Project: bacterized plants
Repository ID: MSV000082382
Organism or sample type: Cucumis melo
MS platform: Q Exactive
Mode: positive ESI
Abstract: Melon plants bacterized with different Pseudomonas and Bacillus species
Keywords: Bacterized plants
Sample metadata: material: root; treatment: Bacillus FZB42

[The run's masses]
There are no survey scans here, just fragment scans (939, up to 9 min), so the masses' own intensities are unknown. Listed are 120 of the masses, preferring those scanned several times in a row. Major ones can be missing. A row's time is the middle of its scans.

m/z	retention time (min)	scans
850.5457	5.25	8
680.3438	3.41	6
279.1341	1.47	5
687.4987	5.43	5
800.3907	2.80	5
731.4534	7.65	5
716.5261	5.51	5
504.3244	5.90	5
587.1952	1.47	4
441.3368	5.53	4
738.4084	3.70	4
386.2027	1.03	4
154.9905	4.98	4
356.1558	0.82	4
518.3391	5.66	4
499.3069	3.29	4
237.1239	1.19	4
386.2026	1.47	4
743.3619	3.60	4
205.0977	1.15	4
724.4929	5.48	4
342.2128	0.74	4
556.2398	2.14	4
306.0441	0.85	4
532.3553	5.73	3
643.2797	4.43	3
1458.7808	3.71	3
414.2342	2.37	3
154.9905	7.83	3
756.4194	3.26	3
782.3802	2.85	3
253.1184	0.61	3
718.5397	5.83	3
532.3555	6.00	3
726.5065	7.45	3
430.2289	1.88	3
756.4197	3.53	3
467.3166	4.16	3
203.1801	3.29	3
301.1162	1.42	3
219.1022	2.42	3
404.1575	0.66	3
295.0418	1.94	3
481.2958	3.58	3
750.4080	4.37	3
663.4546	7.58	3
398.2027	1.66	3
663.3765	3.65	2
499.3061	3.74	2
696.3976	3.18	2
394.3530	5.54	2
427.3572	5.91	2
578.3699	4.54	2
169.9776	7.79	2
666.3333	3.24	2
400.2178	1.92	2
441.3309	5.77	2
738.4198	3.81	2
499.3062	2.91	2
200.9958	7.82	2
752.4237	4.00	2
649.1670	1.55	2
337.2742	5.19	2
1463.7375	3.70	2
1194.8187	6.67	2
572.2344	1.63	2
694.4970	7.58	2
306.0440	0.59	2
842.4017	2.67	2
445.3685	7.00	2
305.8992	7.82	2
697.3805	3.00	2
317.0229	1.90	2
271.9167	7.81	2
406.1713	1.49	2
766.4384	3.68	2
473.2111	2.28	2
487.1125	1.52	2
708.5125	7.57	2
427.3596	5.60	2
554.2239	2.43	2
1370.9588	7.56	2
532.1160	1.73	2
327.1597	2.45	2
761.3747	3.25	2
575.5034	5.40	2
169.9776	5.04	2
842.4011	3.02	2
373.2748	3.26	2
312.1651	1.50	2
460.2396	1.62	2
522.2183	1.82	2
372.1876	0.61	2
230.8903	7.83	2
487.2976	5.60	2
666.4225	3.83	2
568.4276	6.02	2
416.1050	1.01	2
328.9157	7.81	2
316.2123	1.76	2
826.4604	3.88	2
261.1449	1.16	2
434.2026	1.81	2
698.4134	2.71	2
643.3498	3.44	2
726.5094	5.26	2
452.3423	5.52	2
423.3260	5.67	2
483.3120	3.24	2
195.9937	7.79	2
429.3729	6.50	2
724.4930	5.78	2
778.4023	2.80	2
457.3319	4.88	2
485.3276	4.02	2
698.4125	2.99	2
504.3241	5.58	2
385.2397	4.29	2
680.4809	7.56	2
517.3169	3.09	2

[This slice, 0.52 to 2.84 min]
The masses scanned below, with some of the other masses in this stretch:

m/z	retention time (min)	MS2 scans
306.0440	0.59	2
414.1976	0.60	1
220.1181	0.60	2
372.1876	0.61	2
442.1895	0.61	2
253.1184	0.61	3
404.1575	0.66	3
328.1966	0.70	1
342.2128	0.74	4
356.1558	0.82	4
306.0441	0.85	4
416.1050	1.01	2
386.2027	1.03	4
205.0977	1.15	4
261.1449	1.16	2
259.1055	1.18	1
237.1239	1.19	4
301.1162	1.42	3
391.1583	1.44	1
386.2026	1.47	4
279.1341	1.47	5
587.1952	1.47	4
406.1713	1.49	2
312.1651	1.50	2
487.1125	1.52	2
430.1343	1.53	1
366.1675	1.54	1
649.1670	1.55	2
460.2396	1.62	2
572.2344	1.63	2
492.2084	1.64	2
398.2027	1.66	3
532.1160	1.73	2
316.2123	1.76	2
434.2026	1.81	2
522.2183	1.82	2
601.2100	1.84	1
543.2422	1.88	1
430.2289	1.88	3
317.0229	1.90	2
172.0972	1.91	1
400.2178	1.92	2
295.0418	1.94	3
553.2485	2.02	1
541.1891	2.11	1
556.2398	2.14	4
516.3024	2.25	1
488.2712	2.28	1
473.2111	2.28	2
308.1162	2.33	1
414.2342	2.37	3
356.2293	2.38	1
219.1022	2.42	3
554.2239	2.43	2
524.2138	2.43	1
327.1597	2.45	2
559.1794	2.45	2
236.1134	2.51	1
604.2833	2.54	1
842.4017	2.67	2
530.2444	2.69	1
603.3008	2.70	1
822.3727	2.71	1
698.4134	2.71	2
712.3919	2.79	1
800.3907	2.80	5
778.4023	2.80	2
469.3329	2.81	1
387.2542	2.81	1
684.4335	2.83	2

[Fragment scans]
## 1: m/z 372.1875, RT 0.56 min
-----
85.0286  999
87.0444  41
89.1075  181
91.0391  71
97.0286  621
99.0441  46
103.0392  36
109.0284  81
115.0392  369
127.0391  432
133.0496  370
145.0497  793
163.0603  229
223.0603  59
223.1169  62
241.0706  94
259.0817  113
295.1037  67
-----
Likely formula C14H26O10 ([M+NH4]+, ion C14H30NO10+).
Chance of each structure for C14H26O10 [M+NH4]+: CCCOC1OC(COC2OCC(O)C(O)C2O)C(O)C(O)C1O (17%); CC(C)OC1OC(COC2OCC(O)C(O)C2O)C(O)C(O)C1O (4%); CC(C)OC1OC(COC2OCC(O)(CO)C2O)C(O)C(O)C1O (3%); none of these (76%)
Peak assignments: 85.0286 C4H5O2+; 87.0444 C4H7O2+; 91.0391 C3H7O3+; 97.0286 C5H5O2+; 99.0441 C5H7O2+; 109.0284 C6H5O2+; 115.0392 C5H7O3+; 127.0391 C6H7O3+; 133.0496 C5H9O4+; 145.0497 C6H9O4+; 163.0603 C6H11O5+; 223.1169 C9H19O6+ (C5H11NO4 lost); 241.0706 C11H13O6+; 259.0817 C11H15O7+; 295.1037 C11H19O9+

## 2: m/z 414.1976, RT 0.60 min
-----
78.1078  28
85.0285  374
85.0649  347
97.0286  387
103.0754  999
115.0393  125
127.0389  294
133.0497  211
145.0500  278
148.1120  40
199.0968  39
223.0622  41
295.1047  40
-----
Likely formula C16H28O11 ([M+NH4]+, ion C16H32NO11+).
Chance of each structure for C16H28O11 [M+NH4]+: CC(=O)CC(C)OC1OC(COC2OCC(O)C(O)C2O)C(O)C(O)C1O (in silico) (13%); CCC(C)C(=O)OC1OC(COC2OCC(O)C(O)C2O)C(O)C(O)C1O (5%); none of these (82%)
Peak assignments: 85.0285 C4H5O2+; 85.0649 C5H9O+; 97.0286 C5H5O2+; 103.0754 C5H11O2+; 115.0393 C5H7O3+; 127.0389 C6H7O3+; 133.0497 C5H9O4+; 145.0500 C6H9O4+

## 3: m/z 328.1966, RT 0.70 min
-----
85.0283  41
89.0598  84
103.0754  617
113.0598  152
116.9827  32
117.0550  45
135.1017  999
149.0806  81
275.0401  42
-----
Candidate ion formulas, none certain: C13H30NO8+ 0.84. If C13H30NO8+: fragments: 149.0806 C6H13O4+, 135.1017 C6H15O3+, 117.0550 C5H9O3+, 113.0598 C6H9O2+, 103.0754 C5H11O2+, 89.0598 C4H9O2+, 85.0283 C4H5O2+.

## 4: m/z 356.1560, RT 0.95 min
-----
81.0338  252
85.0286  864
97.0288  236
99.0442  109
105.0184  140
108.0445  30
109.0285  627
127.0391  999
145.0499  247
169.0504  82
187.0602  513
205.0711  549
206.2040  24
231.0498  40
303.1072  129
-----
Likely formula C13H22O10 ([M+NH4]+, ion C13H26NO10+).
Peak assignments: 81.0338 C5H5O+; 85.0286 C4H5O2+; 97.0288 C5H5O2+; 99.0442 C5H7O2+; 105.0184 C3H5O4+; 109.0285 C6H5O2+; 127.0391 C6H7O3+; 145.0499 C6H9O4+; 169.0504 C8H9O4+; 187.0602 C8H11O5+; 205.0711 C8H13O6+ (C5H13NO4 lost); 303.1072 C13H19O8+ (2 H2O + NH3 lost)

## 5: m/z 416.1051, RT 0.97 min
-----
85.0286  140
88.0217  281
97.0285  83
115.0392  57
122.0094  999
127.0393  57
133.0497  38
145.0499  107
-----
Likely formula C14H25NO9S2 ([M+H]+, ion C14H26NO9S2+).
Peak assignments: 85.0286 C4H5O2+; 88.0217 C3H6NS+; 97.0285 C5H5O2+; 115.0392 C5H7O3+; 127.0393 C6H7O3+; 145.0499 C6H9O4+

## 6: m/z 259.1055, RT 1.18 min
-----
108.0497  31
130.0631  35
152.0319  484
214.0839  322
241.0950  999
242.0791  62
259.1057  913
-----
Likely formula C12H16N2O3 ([M+Na]+, ion C12H16N2NaO3+).
Chance of each structure for C12H16N2O3 [M+Na]+: 2-amino-5-(benzylamino)-5-oxopentanoic acid, NC(CCC(=O)NCc1ccccc1)C(=O)O (in silico) (13%); 2-amino-5-(4-methylanilino)-5-oxopentanoic acid, Cc1ccc(NC(=O)CCC(N)C(=O)O)cc1 (12%); none of these (75%)
Peak assignments: 152.0319 C5H7NNaO3+ (C7H9N lost); 214.0839 C11H13NNaO2+ (CH3NO lost); 241.0950 C12H14N2NaO2+ (H2O lost); 242.0791 C12H13NNaO3+ (NH3 lost); 259.1057 precursor

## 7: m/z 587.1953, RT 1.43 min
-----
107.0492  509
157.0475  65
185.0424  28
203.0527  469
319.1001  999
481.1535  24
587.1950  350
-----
Likely formula C24H36O15 ([M+Na]+, ion C24H36NaO15+).
Chance of each structure for C24H36O15 [M+Na]+: CC(C)(OC1OC(CO)C(O)C(O)C1O)C(O)C(=O)OCc1ccc(OC2OC(CO)C(O)C(O)C2O)cc1 (45%); CC(C)(O)C(OC1OC(CO)C(O)C(O)C1O)C(=O)OCc1ccc(OC2OC(CO)C(O)C(O)C2O)cc1 (in silico) (3%); none of these (52%)
Peak assignments: 107.0492 C7H7O+; 157.0475 C5H10NaO4+; 203.0527 C6H12NaO6+; 319.1001 C11H20NaO9+; 587.1950 precursor

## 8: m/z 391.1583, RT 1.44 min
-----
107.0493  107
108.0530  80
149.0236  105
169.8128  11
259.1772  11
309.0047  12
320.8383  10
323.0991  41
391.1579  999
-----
Likely formula C15H28O10 ([M+Na]+, ion C15H28NaO10+). This ion alone may not settle the call.
Peak assignments: 107.0493 C7H7O+; 149.0236 C8H5O3+; 391.1579 precursor

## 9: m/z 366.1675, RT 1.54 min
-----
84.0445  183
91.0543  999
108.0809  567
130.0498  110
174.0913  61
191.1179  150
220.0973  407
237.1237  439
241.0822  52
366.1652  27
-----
Likely formula C17H23N3O6 ([M+H]+, ion C17H24N3O6+).
Chance of each structure for C17H23N3O6 [M+H]+: NC(CCC(=O)NC(CCC(=O)NCc1ccccc1)C(=O)O)C(=O)O (in silico) (23%); none of these (77%)
Peak assignments: 84.0445 C4H6NO+; 91.0543 C7H7+; 108.0809 C7H10N+; 130.0498 C5H8NO3+; 174.0913 C11H12NO+ (C6H12N2O5 lost); 191.1179 C11H15N2O+ (C6H9NO5 lost); 220.0973 C12H14NO3+ (C5H10N2O3 lost); 237.1237 C12H17N2O3+ (C5H7NO3 lost); 241.0822 C10H13N2O5+ (C7H11NO lost); 366.1652 precursor

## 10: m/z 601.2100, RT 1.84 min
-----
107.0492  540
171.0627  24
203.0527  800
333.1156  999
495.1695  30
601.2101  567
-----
Likely formula C25H38O15 ([M+Na]+, ion C25H38NaO15+).
Chance of each structure for C25H38O15 [M+Na]+: CCC(C)(OC1OC(CO)C(O)C(O)C1O)C(O)C(=O)OCc1ccc(OC2OC(CO)C(O)C(O)C2O)cc1 (in silico) (11%); CCC(C)(O)C(OC1OC(CO)C(O)C(O)C1O)C(=O)OCc1ccc(OC2OC(CO)C(O)C(O)C2O)cc1 (in silico) (3%); none of these (86%)
Peak assignments: 107.0492 C7H7O+; 203.0527 C6H12NaO6+; 333.1156 C12H22NaO9+; 601.2101 precursor

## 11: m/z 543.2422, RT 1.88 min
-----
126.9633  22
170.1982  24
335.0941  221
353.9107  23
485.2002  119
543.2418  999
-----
Composition C24H40NaO12+; not identified further.
Peak assignments: 126.9633 C2NaO5+; 335.0941 C11H20NaO10+; 543.2418 precursor

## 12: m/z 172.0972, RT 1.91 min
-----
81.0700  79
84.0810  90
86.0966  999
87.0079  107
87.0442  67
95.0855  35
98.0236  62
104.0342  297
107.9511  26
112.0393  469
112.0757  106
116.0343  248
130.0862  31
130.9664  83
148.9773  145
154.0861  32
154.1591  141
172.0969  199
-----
Composition C8H14NO3+; not identified further. May be an in-source fragment.
Peak assignments: 81.0700 C6H9+ (C2H5NO3 lost); 84.0810 C5H10N+ (C3H4O3 lost); 86.0966 C5H12N+ (C3H2O3 lost); 87.0079 C3H3O3+ (C5H11N lost); 87.0442 C4H7O2+ (C4H7NO lost); 98.0236 C4H4NO2+ (C4H10O lost); 104.0342 C3H6NO3+ (C5H8 lost); 112.0393 C5H6NO2+ (C3H8O lost); 112.0757 C6H10NO+ (C2H4O2 lost); 116.0343 C4H6NO3+ (C4H8 lost); 172.0969 precursor

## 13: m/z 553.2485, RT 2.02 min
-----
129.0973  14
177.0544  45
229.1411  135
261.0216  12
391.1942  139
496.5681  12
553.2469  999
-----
Mass differences fit C6H10O5 to 391.1942, C12H20O10 to 229.1411. Candidate ion formulas, none certain: C22H42NaO14+ 0.10.

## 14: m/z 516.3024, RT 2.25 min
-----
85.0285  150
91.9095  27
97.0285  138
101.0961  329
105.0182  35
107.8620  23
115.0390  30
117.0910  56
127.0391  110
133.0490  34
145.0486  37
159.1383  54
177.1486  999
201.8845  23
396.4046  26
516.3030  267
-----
Likely formula C22H42O12 ([M+NH4]+, ion C22H46NO12+).
Peak assignments: 85.0285 C4H5O2+; 97.0285 C5H5O2+; 101.0961 C6H13O+; 117.0910 C6H13O2+; 127.0391 C6H7O3+; 159.1383 C9H19O2+; 177.1486 C9H21O3+; 516.3030 precursor

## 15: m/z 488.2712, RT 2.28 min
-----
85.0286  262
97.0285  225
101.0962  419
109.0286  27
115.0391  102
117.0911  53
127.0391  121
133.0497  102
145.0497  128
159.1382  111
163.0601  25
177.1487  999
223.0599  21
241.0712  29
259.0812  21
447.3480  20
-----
Best ion formula, uncertain: C20H42NO12+.
Peak assignments: 85.0286 C4H5O2+; 97.0285 C5H5O2+; 101.0962 C6H13O+; 115.0391 C5H7O3+; 117.0911 C6H13O2+; 127.0391 C6H7O3+; 133.0497 C5H9O4+; 145.0497 C6H9O4+; 159.1382 C9H19O2+; 177.1487 C9H21O3+

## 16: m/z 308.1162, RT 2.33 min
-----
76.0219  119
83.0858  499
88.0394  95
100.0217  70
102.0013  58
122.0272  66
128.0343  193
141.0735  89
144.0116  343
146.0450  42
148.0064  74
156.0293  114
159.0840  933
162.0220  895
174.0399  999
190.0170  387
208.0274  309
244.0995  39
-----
Best ion formula, uncertain: C12H22NO6S+.
Peak assignments: 76.0219 C2H6NS+; 83.0858 C6H11+; 88.0394 C3H6NO2+; 100.0217 C4H6NS+; 102.0013 C3H4NOS+; 122.0272 C3H8NO2S+ (C9H14O4 lost); 128.0343 C5H6NO3+ (C7H16O3S lost); 141.0735 C8H13S+ (C4H9NO6 lost); 144.0116 C5H6NO2S+ (C7H16O4 lost); 146.0450 C5H8NO4+ (C7H14O2S lost); 148.0064 C4H6NO3S+ (C8H16O3 lost); 156.0293 C6H6NO4+; 159.0840 C8H15OS+ (C4H7NO5 lost); 162.0220 C5H8NO3S+ (C7H14O3 lost); 174.0399 C6H8NO5+ (C6H14OS lost); 190.0170 C6H8NO4S+ (C6H14O2 lost); 208.0274 C6H10NO5S+ (C6H12O lost)

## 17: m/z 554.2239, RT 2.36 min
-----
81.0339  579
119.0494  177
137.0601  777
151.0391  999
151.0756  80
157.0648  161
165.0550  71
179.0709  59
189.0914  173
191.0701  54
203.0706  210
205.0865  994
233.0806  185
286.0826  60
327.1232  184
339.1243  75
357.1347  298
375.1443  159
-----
Likely formula C26H32O12 ([M+NH4]+, ion C26H36NO12+). Class: Lignan glycosides.
Chance of each structure for C26H32O12 [M+NH4]+: 1-Hydroxypinoresinol 1-O-glucoside, COc1cc(C2OCC3(OC4OC(CO)C(O)C(O)C4O)C(c4ccc(O)c(OC)c4)OCC23)ccc1O (28%); COc1cc(C2OCC(C(=O)c3ccc(OC4OC(CO)C(O)C(O)C4O)c(OC)c3)C2CO)ccc1O (10%); 4beta-[(beta-glucopyranosyl)hydroxy]-pinoresinol, COc1cc(C2OC(OC3OC(CO)C(O)C(O)C3O)C3C(c4ccc(O)c(OC)c4)OCC23)ccc1O (4%); COc1cc(C(=O)C2COC(c3ccc(OC4OC(CO)C(O)C(O)C4O)c(OC)c3)C2CO)ccc1O (4%); none of these (54%)
Peak assignments: 81.0339 C5H5O+; 119.0494 C8H7O+; 137.0601 C8H9O2+; 151.0391 C8H7O3+; 151.0756 C9H11O2+; 157.0648 C11H9O+; 165.0550 C9H9O3+; 179.0709 C10H11O3+; 189.0914 C12H13O2+; 191.0701 C11H11O3+; 203.0706 C12H11O3+; 205.0865 C12H13O3+; 233.0806 C13H13O4+; 327.1232 C19H19O5+; 357.1347 C20H21O6+ (C6H15NO6 lost); 375.1443 C20H23O7+ (C6H13NO5 lost)

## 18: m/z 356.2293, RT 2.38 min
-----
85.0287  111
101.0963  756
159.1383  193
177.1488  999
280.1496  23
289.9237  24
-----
Likely formula C15H30O8 ([M+NH4]+, ion C15H34NO8+).
Peak assignments: 85.0287 C4H5O2+; 101.0963 C6H13O+; 159.1383 C9H19O2+ (C6H15NO6 lost); 177.1488 C9H21O3+ (C6H13NO5 lost)

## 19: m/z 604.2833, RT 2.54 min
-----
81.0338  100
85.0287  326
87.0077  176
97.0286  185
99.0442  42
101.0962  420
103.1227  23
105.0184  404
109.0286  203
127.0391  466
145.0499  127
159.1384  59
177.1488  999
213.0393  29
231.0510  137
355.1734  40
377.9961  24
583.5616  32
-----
Best ion formula, uncertain: C24H46NO16+.
Peak assignments: 81.0338 C5H5O+; 85.0287 C4H5O2+; 87.0077 C3H3O3+; 97.0286 C5H5O2+; 99.0442 C5H7O2+; 101.0962 C6H13O+; 105.0184 C3H5O4+; 109.0286 C6H5O2+; 127.0391 C6H7O3+; 145.0499 C6H9O4+; 159.1384 C9H19O2+; 177.1488 C9H21O3+; 231.0510 C9H11O7+

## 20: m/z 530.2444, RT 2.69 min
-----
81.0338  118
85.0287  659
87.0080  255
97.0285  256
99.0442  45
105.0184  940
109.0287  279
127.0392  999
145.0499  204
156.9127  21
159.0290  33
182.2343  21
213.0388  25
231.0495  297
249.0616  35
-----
Likely formula C21H36O14 ([M+NH4]+, ion C21H40NO14+).
Peak assignments: 81.0338 C5H5O+; 85.0287 C4H5O2+; 87.0080 C3H3O3+; 97.0285 C5H5O2+; 99.0442 C5H7O2+; 105.0184 C3H5O4+; 109.0287 C6H5O2+; 127.0392 C6H7O3+; 145.0499 C6H9O4+; 231.0495 C9H11O7+

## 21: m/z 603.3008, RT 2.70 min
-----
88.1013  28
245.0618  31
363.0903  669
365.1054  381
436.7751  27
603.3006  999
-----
Likely formula C27H48O13 ([M+Na]+, ion C27H48NaO13+).
Peak assignments: 363.0903 C12H20NaO11+; 365.1054 C12H22NaO11+; 603.3006 precursor

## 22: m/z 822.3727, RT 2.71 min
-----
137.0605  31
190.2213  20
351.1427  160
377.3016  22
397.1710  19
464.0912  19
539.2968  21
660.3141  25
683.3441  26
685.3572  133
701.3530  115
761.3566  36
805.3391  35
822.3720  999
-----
Best ion formula, uncertain: C39H61NNaO14S+. This ion alone may not settle the call.
Peak assignments: 137.0605 C8H9O2+; 377.3016 C22H42NaO3+; 397.1710 C16H29O11+; 464.0912 C19H21NaO12+•; 761.3566 C38H58NaO12S+ (CH3NO2 lost); 822.3720 precursor

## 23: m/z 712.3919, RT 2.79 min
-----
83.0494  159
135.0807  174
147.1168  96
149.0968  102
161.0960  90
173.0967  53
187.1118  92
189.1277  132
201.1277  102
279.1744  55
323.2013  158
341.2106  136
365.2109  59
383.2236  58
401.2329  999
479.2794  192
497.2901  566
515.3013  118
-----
Likely formula C36H54O13 ([M+NH4]+, ion C36H58NO13+).
Peak assignments: 83.0494 C5H7O+; 135.0807 C9H11O+; 147.1168 C11H15+; 149.0968 C10H13O+; 161.0960 C11H13O+; 173.0967 C12H13O+; 187.1118 C13H15O+; 189.1277 C13H17O+; 201.1277 C14H17O+; 279.1744 C20H23O+; 323.2013 C22H27O2+; 341.2106 C22H29O3+; 365.2109 C24H29O3+; 383.2236 C24H31O4+; 401.2329 C24H33O5+; 515.3013 C30H43O7+ (C6H15NO6 lost)

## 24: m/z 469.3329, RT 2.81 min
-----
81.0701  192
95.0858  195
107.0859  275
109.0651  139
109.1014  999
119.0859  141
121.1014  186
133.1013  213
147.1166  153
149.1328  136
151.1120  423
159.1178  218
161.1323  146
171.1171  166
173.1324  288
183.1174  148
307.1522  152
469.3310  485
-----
Composition C30H45O4+; not identified further.
Peak assignments: 81.0701 C6H9+; 95.0858 C7H11+; 107.0859 C8H11+; 109.0651 C7H9O+; 109.1014 C8H13+; 119.0859 C9H11+; 121.1014 C9H13+; 133.1013 C10H13+; 147.1166 C11H15+; 149.1328 C11H17+; 151.1120 C10H15O+; 159.1178 C12H15+; 161.1323 C12H17+; 171.1171 C13H15+; 173.1324 C13H17+; 183.1174 C14H15+; 469.3310 precursor

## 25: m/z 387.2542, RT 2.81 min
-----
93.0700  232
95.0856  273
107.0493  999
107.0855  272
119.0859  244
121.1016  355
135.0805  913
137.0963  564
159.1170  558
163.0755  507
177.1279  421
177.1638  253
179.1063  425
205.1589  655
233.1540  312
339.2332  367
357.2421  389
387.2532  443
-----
Composition C24H35O4+; not identified further.
Peak assignments: 93.0700 C7H9+; 95.0856 C7H11+; 107.0493 C7H7O+; 107.0855 C8H11+; 119.0859 C9H11+; 121.1016 C9H13+; 135.0805 C9H11O+; 137.0963 C9H13O+; 159.1170 C12H15+; 163.0755 C10H11O2+; 177.1279 C12H17O+; 177.1638 C13H21+; 179.1063 C11H15O2+; 205.1589 C14H21O+ (C10H14O3 lost); 233.1540 C15H21O2+ (C9H14O2 lost); 339.2332 C23H31O2+ (CH4O2 lost); 357.2421 C23H33O3+ (CH2O lost); 387.2532 precursor

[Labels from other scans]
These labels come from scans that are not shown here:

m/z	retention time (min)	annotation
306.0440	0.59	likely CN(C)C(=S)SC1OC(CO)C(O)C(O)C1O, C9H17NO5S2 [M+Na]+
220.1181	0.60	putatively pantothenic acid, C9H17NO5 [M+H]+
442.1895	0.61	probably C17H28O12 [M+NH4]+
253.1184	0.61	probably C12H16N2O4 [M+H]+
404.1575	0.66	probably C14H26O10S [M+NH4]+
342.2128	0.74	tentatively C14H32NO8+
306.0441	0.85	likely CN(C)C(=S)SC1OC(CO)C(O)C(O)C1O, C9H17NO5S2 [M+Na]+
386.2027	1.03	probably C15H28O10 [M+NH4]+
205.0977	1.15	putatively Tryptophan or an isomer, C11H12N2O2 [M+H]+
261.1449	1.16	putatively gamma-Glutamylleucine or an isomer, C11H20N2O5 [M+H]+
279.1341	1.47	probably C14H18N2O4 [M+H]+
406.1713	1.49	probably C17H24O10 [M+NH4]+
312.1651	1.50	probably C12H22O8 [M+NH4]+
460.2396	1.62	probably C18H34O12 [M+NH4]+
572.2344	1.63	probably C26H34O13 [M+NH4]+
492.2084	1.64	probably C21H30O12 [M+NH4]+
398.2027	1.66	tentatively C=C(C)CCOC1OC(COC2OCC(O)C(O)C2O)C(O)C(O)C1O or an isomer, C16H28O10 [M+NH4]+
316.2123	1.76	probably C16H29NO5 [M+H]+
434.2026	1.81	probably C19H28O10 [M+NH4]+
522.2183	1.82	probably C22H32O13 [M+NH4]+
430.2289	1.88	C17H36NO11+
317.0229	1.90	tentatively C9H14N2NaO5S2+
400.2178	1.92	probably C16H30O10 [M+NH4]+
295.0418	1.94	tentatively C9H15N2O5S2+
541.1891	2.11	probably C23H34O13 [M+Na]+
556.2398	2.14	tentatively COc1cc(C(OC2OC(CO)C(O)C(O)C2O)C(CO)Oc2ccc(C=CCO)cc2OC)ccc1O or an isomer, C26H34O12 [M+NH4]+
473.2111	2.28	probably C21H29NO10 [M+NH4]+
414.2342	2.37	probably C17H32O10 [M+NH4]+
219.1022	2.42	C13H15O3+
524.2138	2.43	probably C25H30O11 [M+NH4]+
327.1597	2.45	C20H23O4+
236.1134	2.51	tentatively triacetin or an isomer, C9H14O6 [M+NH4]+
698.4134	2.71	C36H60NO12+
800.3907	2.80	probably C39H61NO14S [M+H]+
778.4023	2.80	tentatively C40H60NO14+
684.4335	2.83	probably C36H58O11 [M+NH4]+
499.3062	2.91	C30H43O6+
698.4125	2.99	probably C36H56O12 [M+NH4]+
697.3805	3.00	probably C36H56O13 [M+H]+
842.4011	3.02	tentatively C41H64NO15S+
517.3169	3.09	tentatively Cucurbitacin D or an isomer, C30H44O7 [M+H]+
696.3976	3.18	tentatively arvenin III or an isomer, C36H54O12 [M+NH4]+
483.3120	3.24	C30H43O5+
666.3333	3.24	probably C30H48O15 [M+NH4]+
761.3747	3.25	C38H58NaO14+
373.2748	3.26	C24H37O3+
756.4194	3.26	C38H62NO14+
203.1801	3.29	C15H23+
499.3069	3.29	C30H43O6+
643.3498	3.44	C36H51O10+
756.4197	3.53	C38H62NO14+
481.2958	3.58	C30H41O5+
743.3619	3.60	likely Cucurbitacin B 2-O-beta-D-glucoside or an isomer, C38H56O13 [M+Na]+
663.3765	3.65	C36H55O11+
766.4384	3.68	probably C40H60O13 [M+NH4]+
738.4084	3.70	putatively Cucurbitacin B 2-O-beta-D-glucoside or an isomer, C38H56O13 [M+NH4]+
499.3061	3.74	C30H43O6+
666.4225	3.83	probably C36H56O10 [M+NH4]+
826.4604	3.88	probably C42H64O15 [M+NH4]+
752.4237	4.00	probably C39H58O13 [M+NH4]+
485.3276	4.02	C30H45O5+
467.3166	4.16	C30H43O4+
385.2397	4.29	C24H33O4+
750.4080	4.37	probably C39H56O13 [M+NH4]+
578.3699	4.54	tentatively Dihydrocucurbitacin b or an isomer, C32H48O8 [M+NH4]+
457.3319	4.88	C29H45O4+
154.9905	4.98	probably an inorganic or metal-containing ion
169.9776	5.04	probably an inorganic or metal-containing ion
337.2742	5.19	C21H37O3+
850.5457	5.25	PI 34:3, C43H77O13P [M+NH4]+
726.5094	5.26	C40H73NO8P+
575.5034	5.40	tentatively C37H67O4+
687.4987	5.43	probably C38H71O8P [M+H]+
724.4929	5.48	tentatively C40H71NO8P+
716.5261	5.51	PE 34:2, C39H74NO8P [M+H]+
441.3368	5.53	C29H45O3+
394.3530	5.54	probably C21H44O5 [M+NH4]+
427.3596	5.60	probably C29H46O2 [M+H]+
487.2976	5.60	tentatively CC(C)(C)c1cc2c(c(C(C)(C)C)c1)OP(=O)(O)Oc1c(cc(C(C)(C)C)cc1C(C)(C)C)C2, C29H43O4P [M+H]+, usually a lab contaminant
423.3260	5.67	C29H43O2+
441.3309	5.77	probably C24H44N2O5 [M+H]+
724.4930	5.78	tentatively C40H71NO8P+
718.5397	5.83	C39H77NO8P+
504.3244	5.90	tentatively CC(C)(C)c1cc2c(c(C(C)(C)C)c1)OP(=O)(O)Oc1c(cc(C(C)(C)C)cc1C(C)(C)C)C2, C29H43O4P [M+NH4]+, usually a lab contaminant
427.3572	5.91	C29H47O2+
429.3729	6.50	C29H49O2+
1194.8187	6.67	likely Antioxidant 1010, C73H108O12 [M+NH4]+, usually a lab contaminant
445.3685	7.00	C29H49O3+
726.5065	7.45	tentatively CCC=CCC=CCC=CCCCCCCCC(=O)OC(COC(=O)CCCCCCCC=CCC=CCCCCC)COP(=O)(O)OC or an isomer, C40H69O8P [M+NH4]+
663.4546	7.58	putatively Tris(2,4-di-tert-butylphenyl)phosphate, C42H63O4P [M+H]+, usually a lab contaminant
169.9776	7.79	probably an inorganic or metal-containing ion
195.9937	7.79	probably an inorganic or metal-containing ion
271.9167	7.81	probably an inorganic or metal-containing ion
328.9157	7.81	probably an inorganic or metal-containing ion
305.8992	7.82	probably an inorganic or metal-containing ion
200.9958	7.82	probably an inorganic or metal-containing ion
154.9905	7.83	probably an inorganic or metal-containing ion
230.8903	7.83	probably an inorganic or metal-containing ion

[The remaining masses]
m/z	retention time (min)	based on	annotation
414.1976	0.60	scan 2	probably C16H28O11 [M+NH4]+
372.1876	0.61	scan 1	probably C14H26O10 [M+NH4]+
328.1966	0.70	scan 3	unknown
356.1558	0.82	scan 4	probably C13H22O10 [M+NH4]+
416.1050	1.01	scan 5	probably C14H25NO9S2 [M+H]+
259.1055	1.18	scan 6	probably C12H16N2O3 [M+Na]+
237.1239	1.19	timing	probably [M+H]+ of the molecule that gives 259.1055 (C12H16N2O3)
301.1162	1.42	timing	probably [M+Na]+ of the molecule that gives 279.1341 (C14H18N2O4)
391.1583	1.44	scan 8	probably C15H28O10 [M+Na]+
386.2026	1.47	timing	probably [M+NH4]+ of the molecule that gives 391.1583 (C15H28O10)
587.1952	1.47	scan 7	probably C24H36O15 [M+Na]+
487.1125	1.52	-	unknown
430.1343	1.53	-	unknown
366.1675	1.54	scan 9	probably C17H23N3O6 [M+H]+
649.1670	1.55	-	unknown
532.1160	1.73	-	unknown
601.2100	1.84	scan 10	probably C25H38O15 [M+Na]+
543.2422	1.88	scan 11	C24H40NaO12+
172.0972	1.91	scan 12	C8H14NO3+
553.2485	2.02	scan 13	unknown
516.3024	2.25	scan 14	probably C22H42O12 [M+NH4]+
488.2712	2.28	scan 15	tentatively C20H42NO12+
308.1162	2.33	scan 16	tentatively C12H22NO6S+
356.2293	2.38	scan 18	probably C15H30O8 [M+NH4]+
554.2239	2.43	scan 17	probably C26H32O12 [M+NH4]+
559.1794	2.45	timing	probably [M+Na]+ of the molecule that gives 554.2239 (C26H32O12)
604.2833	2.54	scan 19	tentatively C24H46NO16+
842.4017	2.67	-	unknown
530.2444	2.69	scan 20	probably C21H36O14 [M+NH4]+
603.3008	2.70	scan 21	probably C27H48O13 [M+Na]+
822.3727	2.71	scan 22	tentatively C39H61NNaO14S+
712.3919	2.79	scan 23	probably C36H54O13 [M+NH4]+
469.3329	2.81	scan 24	C30H45O4+
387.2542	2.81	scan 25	C24H35O4+
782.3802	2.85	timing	probably [M+H-H2O]+ of the molecule that gives 800.3907 (C39H61NO14S)
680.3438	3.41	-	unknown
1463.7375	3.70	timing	probably [2M+Na]+ of the molecule that gives 738.4084 (putatively Cucurbitacin B 2-O-beta-D-glucoside or an isomer)
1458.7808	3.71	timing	probably [2M+NH4]+ of the molecule that gives 738.4084 (putatively Cucurbitacin B 2-O-beta-D-glucoside or an isomer)
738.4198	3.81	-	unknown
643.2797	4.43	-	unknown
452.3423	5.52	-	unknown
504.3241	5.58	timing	probably [M+NH4]+ of the molecule that gives 487.2976 (C29H43O4P), usually a lab contaminant
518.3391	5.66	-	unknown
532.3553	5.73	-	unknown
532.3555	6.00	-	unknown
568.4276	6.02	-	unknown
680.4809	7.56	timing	probably [M+NH4]+ of the molecule that gives 663.4546 (putatively Tris(2,4-di-tert-butylphenyl)phosphate), usually a lab contaminant
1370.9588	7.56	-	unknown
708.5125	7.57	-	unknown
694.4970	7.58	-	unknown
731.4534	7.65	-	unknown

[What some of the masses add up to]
- At 1.18 min, 2 masses probably come from one molecule, C12H16N2O3: 259.1055 [M+Na]+ and 237.1239 [M+H]+.
- At 1.44 min, 2 masses probably come from one molecule, C15H28O10: 391.1583 [M+Na]+ and 386.2026 [M+NH4]+.
- At 1.47 min, 2 masses probably come from one molecule, C14H18N2O4: 279.1341 [M+H]+ and 301.1162 [M+Na]+.
- At 2.43 min, 2 masses probably come from one molecule, C26H32O12: 554.2239 [M+NH4]+ and 559.1794 [M+Na]+.
- At 2.80 min, 2 masses probably come from one molecule, C39H61NO14S: 800.3907 [M+H]+ and 782.3802 [M+H-H2O]+.
- At 3.70 min, 3 masses probably come from one molecule, putatively Cucurbitacin B 2-O-beta-D-glucoside or an isomer (C38H56O13): 738.4084 [M+NH4]+, 1463.7375 [2M+Na]+ and 1458.7808 [2M+NH4]+.
- At 5.60 min, 2 masses probably come from one molecule, tentatively CC(C)(C)c1cc2c(c(C(C)(C)C)c1)OP(=O)(O)Oc1c(cc(C(C)(C)C)cc1C(C)(C)C)C2 (C29H43O4P), usually a lab contaminant: 487.2976 [M+H]+ and 504.3241 [M+NH4]+.
- At 7.58 min, 2 masses probably come from one molecule, putatively Tris(2,4-di-tert-butylphenyl)phosphate (C42H63O4P), usually a lab contaminant: 663.4546 [M+H]+ and 680.4809 [M+NH4]+.